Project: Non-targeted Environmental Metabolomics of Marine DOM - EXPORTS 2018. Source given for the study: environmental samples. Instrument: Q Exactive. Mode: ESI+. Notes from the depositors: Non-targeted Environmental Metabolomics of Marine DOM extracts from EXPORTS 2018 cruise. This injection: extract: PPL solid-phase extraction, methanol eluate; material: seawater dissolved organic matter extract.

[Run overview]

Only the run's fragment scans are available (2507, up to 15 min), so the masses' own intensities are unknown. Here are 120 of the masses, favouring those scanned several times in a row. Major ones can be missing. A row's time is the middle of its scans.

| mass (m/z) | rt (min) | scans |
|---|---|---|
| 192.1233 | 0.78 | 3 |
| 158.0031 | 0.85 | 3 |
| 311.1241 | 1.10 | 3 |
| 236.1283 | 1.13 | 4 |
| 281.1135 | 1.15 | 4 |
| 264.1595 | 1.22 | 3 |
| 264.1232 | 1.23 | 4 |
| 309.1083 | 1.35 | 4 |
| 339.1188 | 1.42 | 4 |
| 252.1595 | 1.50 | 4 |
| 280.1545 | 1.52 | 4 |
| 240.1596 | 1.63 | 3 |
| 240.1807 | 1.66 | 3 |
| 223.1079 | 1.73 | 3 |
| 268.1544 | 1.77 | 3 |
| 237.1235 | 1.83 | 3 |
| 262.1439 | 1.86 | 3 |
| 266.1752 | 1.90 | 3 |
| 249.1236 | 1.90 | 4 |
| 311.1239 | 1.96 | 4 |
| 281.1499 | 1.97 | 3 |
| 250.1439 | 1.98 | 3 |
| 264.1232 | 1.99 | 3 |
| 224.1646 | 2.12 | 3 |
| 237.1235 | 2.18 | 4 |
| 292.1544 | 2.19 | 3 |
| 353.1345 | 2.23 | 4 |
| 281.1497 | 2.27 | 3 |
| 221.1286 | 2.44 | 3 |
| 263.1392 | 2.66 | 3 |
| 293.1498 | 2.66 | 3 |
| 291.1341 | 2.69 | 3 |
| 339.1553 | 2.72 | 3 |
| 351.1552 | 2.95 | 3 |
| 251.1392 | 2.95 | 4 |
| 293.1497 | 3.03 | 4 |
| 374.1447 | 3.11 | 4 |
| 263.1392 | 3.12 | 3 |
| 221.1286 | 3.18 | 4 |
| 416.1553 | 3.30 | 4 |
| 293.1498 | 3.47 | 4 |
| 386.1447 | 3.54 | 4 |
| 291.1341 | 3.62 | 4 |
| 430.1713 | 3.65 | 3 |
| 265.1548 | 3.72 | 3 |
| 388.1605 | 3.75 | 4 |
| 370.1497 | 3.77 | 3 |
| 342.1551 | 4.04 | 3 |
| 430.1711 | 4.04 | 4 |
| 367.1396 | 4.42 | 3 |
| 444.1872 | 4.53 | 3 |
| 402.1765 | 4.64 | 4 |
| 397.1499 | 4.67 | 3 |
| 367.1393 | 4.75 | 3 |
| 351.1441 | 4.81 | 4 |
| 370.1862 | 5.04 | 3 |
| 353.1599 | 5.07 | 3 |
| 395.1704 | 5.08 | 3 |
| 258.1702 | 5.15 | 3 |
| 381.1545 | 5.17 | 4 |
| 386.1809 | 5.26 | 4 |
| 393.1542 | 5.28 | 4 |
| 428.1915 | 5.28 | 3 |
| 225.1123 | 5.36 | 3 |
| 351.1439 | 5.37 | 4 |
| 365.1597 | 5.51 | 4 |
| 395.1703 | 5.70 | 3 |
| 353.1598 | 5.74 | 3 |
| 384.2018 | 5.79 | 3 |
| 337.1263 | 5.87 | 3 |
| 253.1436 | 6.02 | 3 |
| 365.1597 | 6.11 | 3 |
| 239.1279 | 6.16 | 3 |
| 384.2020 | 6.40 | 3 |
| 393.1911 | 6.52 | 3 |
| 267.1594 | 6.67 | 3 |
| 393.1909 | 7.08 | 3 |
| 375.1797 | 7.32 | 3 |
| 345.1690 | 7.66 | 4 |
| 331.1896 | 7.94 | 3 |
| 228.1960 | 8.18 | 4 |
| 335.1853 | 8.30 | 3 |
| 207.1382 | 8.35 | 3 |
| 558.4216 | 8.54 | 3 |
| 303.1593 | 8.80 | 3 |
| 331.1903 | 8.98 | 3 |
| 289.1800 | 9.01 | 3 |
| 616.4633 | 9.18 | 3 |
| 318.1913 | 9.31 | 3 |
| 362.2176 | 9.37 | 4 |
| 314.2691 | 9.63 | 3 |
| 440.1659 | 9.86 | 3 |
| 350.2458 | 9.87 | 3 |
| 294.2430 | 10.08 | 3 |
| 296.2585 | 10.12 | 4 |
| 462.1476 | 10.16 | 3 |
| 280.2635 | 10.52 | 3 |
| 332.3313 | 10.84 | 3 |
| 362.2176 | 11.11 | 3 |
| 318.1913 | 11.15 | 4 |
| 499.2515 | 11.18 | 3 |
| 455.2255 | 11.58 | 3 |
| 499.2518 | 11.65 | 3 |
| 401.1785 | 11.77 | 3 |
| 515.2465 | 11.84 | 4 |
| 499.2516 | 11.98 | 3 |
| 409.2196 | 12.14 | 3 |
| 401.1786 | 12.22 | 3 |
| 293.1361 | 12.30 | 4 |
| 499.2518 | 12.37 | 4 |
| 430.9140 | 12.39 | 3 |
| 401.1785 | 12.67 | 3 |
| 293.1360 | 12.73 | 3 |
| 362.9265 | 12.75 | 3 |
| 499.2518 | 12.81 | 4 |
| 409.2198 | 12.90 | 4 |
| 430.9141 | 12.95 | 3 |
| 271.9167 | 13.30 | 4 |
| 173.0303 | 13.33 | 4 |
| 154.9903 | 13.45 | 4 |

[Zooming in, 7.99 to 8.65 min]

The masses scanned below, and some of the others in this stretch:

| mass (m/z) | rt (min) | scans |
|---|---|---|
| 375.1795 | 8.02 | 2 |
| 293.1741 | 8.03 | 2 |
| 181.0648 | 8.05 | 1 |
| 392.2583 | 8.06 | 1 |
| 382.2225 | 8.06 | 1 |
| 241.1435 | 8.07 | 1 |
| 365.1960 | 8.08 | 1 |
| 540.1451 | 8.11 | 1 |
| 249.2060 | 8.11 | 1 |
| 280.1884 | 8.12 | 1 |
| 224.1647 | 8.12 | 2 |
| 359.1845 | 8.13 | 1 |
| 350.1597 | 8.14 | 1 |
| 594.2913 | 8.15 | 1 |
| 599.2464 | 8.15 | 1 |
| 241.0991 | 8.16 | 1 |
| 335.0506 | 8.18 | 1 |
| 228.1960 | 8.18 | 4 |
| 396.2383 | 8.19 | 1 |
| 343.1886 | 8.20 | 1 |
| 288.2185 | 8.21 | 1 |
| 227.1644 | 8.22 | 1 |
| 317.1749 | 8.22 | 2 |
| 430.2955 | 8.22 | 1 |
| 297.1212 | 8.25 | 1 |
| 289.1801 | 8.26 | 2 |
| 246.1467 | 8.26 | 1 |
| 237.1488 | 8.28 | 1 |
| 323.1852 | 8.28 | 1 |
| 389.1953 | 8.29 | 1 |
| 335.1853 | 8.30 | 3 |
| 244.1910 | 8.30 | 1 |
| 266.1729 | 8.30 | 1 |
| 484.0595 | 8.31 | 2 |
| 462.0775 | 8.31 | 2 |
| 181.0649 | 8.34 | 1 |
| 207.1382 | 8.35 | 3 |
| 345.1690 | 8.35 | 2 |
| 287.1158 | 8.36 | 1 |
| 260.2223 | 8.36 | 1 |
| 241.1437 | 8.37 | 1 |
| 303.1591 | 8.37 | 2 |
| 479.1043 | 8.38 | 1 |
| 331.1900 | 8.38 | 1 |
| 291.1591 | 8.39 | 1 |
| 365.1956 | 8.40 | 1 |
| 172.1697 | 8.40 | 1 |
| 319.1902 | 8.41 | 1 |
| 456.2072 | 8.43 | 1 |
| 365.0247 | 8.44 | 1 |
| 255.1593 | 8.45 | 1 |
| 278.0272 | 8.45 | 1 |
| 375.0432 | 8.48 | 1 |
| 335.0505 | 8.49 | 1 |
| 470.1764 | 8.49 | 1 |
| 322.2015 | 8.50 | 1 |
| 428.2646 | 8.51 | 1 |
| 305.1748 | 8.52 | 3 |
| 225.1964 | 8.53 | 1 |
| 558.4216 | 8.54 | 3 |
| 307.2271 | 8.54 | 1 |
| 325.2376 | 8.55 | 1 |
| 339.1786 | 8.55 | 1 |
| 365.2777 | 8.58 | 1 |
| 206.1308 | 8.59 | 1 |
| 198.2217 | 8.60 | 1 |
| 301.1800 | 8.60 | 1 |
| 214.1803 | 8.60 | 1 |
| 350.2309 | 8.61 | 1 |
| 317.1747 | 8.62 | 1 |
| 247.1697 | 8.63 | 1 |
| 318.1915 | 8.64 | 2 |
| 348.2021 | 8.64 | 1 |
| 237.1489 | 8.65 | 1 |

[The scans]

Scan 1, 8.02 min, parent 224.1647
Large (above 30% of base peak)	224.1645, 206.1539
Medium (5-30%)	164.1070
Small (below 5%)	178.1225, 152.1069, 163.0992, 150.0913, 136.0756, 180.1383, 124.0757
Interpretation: Likely formula C13H21NO2 ([M+H]+, ion C13H22NO2+). (p = 0.86)

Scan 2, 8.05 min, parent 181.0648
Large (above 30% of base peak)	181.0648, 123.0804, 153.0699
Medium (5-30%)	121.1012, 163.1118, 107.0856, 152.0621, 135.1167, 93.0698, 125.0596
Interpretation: Neutral losses: CO to 153.0699. Ion formula probably C13H9O+.

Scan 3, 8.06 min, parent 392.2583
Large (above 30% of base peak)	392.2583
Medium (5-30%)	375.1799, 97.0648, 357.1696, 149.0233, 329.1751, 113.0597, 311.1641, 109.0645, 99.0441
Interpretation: Small ions: 113.0597 C6H9O2+, 109.0645 C7H9O+, 99.0441 C5H7O2+, 97.0648 C6H9O+. Formula: undetermined. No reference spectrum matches.

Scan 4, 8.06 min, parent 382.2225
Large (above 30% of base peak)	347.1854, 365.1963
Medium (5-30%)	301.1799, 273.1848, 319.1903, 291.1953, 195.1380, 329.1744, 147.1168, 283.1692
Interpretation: Likely formula C20H28O6 ([M+NH4]+, ion C20H32NO6+). (p = 0.99)

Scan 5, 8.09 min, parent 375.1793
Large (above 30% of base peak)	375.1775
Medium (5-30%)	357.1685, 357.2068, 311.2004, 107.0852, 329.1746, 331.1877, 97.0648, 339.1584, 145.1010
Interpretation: Neutral losses: H2O to 357.1685, 2 H2O to 339.1584, CH2O2 to 329.1746. Small ions: 145.1010 C11H13+, 107.0852 C8H11+, 97.0648 C6H9O+. Formula: undetermined. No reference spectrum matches.

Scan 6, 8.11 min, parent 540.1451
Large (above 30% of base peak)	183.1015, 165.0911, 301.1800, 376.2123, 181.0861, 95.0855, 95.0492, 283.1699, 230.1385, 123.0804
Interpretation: Small ions: 95.0855 C7H11+, 95.0492 C6H7O+. Formula: undetermined. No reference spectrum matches.

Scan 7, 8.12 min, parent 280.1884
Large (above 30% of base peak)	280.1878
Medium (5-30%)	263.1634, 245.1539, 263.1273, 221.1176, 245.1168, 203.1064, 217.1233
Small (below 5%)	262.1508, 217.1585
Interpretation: Ion formula C14H27NNaO3+; adduct and structure open. Another ion of the same compound would help confirm this.

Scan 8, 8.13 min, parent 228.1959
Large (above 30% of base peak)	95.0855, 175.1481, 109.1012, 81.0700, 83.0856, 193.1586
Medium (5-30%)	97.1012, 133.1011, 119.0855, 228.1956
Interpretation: Ion formula C13H26NO2+; adduct and structure open. (p = 1.00) Likely class: Fatty Acyls.

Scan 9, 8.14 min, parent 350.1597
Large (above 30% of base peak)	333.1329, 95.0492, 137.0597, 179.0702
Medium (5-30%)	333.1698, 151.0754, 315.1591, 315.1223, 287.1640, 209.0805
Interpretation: Likely formula C18H20O6 ([M+NH4]+, ion C18H24NO6+). (p = 0.99)

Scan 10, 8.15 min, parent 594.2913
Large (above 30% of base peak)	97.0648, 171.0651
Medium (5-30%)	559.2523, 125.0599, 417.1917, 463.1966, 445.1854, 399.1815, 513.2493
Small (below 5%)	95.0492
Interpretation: Small ions: 125.0599 C7H9O2+, 97.0648 C6H9O+. Formula candidates: C30H44NO11+, score 0.81. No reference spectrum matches.

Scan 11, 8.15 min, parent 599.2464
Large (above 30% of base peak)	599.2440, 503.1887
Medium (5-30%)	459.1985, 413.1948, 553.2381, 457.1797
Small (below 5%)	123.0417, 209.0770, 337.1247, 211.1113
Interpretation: Ion formula probably C30H40NaO11+. (p = 0.57)

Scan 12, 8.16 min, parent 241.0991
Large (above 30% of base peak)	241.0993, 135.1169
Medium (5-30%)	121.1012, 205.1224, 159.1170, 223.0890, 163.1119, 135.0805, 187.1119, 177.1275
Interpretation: Ion formula C13H18ClO2+; adduct and structure open. (p = 0.99)

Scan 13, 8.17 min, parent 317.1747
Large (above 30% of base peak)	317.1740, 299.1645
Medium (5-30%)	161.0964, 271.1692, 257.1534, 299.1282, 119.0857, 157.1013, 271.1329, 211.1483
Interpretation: Ion formula C19H25O4+; adduct and structure open. (p = 1.00)

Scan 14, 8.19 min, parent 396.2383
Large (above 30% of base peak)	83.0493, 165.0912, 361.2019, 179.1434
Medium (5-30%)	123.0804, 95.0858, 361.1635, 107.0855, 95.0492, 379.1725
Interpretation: Ion formula C21H34NO6+; adduct and structure open. (p = 1.00)

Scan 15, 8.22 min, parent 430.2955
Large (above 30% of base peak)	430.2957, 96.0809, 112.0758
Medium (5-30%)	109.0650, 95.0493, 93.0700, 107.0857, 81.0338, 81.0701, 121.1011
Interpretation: Ion formula C26H40NO4+; adduct and structure open. (p = 1.00)

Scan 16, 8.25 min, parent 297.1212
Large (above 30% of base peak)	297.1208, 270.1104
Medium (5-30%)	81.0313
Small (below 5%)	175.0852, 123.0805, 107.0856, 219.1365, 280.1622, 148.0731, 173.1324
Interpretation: Likely formula C15H18N2O3 ([M+Na]+, ion C15H18N2NaO3+). (p = 0.95) Likely class: Benzene and substituted derivatives.

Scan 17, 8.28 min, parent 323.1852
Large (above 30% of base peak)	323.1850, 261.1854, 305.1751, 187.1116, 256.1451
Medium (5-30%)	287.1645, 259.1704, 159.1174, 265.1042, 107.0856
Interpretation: Likely formula C18H26O5 ([M+H]+, ion C18H27O5+). (p = 0.82)

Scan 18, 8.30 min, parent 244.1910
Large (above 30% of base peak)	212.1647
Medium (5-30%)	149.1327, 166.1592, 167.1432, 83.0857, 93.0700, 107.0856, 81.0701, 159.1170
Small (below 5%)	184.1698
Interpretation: Likely formula C13H25NO3 ([M+H]+, ion C13H26NO3+). (p = 1.00) Likely class: Fatty Acyls.

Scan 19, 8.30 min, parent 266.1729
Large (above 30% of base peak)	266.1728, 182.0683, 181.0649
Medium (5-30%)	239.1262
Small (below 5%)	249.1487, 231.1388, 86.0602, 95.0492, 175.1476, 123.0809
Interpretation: Appears at about the same time as scan 18, and the two masses fit one molecule, C13H25NO3, as [M+H]+ there and [M+Na]+ here. So this ion is probably C13H25NNaO3+.

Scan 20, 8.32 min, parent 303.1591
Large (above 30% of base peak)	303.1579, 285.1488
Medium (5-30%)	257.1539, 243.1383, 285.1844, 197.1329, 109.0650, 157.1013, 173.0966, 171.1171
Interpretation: Ion formula C18H23O4+; adduct and structure open. (p = 1.00)

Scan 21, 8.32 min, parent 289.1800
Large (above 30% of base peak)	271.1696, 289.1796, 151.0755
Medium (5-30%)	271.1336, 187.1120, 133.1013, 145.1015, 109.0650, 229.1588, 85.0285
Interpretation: Ion formula C18H25O3+; adduct and structure open. (p = 1.00)

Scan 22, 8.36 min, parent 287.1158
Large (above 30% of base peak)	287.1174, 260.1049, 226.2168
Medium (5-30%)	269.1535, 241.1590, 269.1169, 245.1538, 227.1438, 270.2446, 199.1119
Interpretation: Neutral losses: HCN to 260.1049. Ion formula probably C17H16N2NaO+. Another ion of the same compound would help confirm this.

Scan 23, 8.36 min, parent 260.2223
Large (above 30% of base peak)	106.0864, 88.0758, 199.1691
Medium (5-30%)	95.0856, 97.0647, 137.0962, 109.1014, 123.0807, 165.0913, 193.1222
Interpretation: Likely formula C14H29NO3 ([M+H]+, ion C14H30NO3+). (p = 0.76).
Ranked candidates for C14H29NO3 [M+H]+:
N,N-bis(2-hydroxyethyl)decanamide, CCCCCCCCCC(=O)N(CCO)CCO: 0.38
other: 0.62

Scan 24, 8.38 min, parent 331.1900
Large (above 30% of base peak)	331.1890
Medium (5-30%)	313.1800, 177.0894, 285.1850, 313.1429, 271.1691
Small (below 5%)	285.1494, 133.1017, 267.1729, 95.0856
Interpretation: Ion formula C20H27O4+; adduct and structure open. (p = 0.96)

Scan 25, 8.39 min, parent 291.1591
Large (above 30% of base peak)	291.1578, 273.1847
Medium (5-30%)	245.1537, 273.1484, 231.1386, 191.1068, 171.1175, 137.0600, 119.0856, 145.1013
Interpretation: Neutral losses: H2O to 273.1484, CH2O2 to 245.1537, C2H4O2 to 231.1386, C6H10O4 to 145.1013. Ion formula C17H23O4+; adduct and structure open. (p = 0.98)

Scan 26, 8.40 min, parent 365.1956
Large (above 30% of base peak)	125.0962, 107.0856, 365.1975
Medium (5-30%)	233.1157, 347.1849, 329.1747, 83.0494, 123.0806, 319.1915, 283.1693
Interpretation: Likely formula C20H28O6 ([M+H]+, ion C20H29O6+). (p = 0.93)

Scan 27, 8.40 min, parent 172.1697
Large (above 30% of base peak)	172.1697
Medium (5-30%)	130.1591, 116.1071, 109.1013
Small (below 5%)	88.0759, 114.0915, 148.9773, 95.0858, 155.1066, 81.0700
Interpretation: Likely formula C10H21NO ([M+H]+, ion C10H22NO+). (p = 0.95).
Ranked candidates for C10H21NO [M+H]+:
N,N-Dibutylacetamide, CCCCN(CCCC)C(C)=O: 0.14
other: 0.86

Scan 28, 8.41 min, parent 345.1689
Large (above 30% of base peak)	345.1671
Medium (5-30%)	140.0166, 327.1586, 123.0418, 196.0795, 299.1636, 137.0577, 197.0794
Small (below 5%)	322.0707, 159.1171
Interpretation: Neutral losses: H2O to 327.1586, CH2O2 to 299.1636. Small ions: 159.1171 C12H15+. Formula: undetermined. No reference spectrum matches.

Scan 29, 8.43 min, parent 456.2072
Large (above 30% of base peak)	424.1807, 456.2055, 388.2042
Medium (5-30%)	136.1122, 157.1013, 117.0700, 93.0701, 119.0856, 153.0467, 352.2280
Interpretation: Neutral losses: CH4O to 424.1807. Ion formula probably C24H36Cl2NO3+. (p = 0.52)

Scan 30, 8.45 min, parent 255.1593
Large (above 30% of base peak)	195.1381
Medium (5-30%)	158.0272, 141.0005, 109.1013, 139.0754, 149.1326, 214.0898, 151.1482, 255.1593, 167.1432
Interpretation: Neutral losses: C2H4O2 to 195.1381, C6H10O4 to 109.1013. Likely formula C14H22O4 ([M+H]+, ion C14H23O4+). (p = 0.88)

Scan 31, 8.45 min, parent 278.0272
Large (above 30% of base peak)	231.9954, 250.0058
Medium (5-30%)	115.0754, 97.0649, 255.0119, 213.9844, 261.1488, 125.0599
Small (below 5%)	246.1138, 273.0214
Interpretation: Formula: undetermined. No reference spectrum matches.

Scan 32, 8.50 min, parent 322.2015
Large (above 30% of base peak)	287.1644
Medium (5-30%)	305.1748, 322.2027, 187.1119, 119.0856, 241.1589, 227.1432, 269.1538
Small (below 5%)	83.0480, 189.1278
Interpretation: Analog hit: Psilostachyin B | C=C1C(=O)OC2C1CCC(C)=C1CCC(=O)OC12C | [M+NH4]+ | delta +42.0470 | +C3H6. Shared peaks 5, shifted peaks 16. Formula C18H24O4, [M+NH4]+. The link is tentative.

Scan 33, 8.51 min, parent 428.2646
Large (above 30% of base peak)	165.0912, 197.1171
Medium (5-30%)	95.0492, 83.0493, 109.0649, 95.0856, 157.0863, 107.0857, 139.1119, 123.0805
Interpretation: Likely formula C22H37NO7 ([M+H]+, ion C22H38NO7+). (p = 0.89)

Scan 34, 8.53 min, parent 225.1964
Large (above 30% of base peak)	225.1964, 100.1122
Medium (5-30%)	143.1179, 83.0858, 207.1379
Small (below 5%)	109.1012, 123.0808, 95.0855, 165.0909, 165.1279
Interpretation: Tentatively Dicyclohexylurea, O=C(NC1CCCCC1)NC1CCCCC1 (C13H24N2O, [M+H]+). (p = 0.69).
Ranked candidates for C13H24N2O [M+H]+:
Dicyclohexylurea, O=C(NC1CCCCC1)NC1CCCCC1: 0.69
other: 0.31

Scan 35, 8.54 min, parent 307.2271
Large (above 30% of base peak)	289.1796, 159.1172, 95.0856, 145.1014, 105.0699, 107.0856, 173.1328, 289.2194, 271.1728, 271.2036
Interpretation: Ion formula C19H31O3+; adduct and structure open. (p = 1.00)

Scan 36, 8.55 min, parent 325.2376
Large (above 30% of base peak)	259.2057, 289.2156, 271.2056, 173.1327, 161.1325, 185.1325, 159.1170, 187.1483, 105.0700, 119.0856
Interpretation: Ion formula C19H33O4+; adduct and structure open. (p = 0.99)

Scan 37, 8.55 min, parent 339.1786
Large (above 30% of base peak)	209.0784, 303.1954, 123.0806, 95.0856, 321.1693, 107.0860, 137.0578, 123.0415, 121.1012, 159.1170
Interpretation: Small ions: 159.1170 C12H15+, 121.1012 C9H13+, 107.0860 C8H11+, 95.0856 C7H11+. Formula: undetermined. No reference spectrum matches.

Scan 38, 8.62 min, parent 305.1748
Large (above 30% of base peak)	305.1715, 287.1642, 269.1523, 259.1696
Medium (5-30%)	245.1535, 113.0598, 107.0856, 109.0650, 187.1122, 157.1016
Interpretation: Neutral losses: H2O to 287.1642, CH2O2 to 259.1696, C2H4O2 to 245.1535. Small ions: 157.1016 C12H13+, 113.0598 C6H9O2+, 109.0650 C7H9O+, 107.0856 C8H11+. Formula: undetermined. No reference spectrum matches.

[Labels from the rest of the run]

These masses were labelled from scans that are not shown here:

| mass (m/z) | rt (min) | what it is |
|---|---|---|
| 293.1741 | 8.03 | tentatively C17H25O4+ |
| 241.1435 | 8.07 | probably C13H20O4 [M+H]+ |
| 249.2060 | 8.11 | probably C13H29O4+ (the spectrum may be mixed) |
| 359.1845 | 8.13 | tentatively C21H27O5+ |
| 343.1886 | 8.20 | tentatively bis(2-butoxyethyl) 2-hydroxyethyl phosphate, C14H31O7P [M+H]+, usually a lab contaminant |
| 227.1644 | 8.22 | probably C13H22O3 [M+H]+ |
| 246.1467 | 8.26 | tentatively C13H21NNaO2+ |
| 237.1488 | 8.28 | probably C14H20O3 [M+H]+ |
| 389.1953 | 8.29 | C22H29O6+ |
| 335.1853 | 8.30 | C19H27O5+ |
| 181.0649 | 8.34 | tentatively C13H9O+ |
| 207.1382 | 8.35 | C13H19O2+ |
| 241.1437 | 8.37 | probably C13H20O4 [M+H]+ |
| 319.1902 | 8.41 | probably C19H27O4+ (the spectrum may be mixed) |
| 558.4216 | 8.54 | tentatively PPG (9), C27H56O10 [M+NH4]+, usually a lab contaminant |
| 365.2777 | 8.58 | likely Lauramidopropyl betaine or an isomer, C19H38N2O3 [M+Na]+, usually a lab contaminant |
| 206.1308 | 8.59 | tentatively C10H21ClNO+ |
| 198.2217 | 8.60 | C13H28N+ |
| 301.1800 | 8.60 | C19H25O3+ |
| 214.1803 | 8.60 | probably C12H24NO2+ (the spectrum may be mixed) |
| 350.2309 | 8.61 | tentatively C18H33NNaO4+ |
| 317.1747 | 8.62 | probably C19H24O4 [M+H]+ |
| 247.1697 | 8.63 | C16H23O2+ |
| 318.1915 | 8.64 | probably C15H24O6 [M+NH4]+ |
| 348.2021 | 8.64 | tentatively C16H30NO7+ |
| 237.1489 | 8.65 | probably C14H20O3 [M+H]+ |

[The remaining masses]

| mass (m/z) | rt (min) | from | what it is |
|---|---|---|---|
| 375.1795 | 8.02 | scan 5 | unlabelled |
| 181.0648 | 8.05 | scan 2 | tentatively C13H9O+ |
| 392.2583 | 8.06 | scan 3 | unlabelled |
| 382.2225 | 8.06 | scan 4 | probably C20H28O6 [M+NH4]+ |
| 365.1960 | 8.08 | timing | probably [M+H]+ of the molecule that gives 382.2225 (C20H28O6) |
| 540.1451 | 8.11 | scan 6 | unlabelled |
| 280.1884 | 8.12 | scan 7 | probably C14H27NNaO3+ |
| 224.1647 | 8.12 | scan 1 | probably C13H21NO2 [M+H]+ |
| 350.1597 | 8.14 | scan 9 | probably C18H20O6 [M+NH4]+ |
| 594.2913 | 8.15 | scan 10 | unlabelled |
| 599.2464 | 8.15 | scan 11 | tentatively C30H40NaO11+ |
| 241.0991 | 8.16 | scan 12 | C13H18ClO2+ |
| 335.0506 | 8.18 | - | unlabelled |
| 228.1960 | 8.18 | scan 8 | C13H26NO2+ |
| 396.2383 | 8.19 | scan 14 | C21H34NO6+ |
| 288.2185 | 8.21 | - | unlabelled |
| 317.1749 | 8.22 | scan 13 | C19H25O4+ |
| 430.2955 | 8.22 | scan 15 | C26H40NO4+ |
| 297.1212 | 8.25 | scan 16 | probably C15H18N2O3 [M+Na]+ |
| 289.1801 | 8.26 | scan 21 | C18H25O3+ |
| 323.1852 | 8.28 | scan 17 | probably C18H26O5 [M+H]+ |
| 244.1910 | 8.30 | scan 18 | probably C13H25NO3 [M+H]+ |
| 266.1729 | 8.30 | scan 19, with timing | probably [M+Na]+ of the molecule that gives 244.1910 (C13H25NO3) |
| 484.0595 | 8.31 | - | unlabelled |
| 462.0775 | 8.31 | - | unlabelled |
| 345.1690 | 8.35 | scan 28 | unlabelled |
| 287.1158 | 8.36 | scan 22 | tentatively C17H16N2NaO+ |
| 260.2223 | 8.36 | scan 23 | probably C14H29NO3 [M+H]+ |
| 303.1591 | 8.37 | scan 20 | C18H23O4+ |
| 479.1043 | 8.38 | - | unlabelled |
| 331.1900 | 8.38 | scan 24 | C20H27O4+ |
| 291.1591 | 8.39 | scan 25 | C17H23O4+ |
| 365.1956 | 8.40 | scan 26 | probably C20H28O6 [M+H]+ |
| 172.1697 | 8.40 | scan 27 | probably C10H21NO [M+H]+ |
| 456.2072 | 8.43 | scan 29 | tentatively C24H36Cl2NO3+ |
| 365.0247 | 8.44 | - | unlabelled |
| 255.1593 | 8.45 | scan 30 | probably C14H22O4 [M+H]+ |
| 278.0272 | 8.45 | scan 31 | unlabelled |
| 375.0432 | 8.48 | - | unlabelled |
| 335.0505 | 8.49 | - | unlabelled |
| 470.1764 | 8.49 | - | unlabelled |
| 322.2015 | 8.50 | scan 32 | probably C18H24O4 [M+NH4]+ |
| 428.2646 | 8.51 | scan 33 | probably C22H37NO7 [M+H]+ |
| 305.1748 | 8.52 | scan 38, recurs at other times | unlabelled (perhaps background, or a peak's tail) |
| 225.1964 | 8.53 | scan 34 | tentatively Dicyclohexylurea, C13H24N2O [M+H]+, usually a lab contaminant |
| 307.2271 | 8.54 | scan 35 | C19H31O3+ |
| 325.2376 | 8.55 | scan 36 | C19H33O4+ |
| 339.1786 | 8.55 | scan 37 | unlabelled |

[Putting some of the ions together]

- At 8.06 min, 2 masses probably come from one molecule, C20H28O6: 382.2225 [M+NH4]+ and 365.1960 [M+H]+.
- At 8.30 min, 2 masses probably come from one molecule, C13H25NO3: 244.1910 [M+H]+ and 266.1729 [M+Na]+.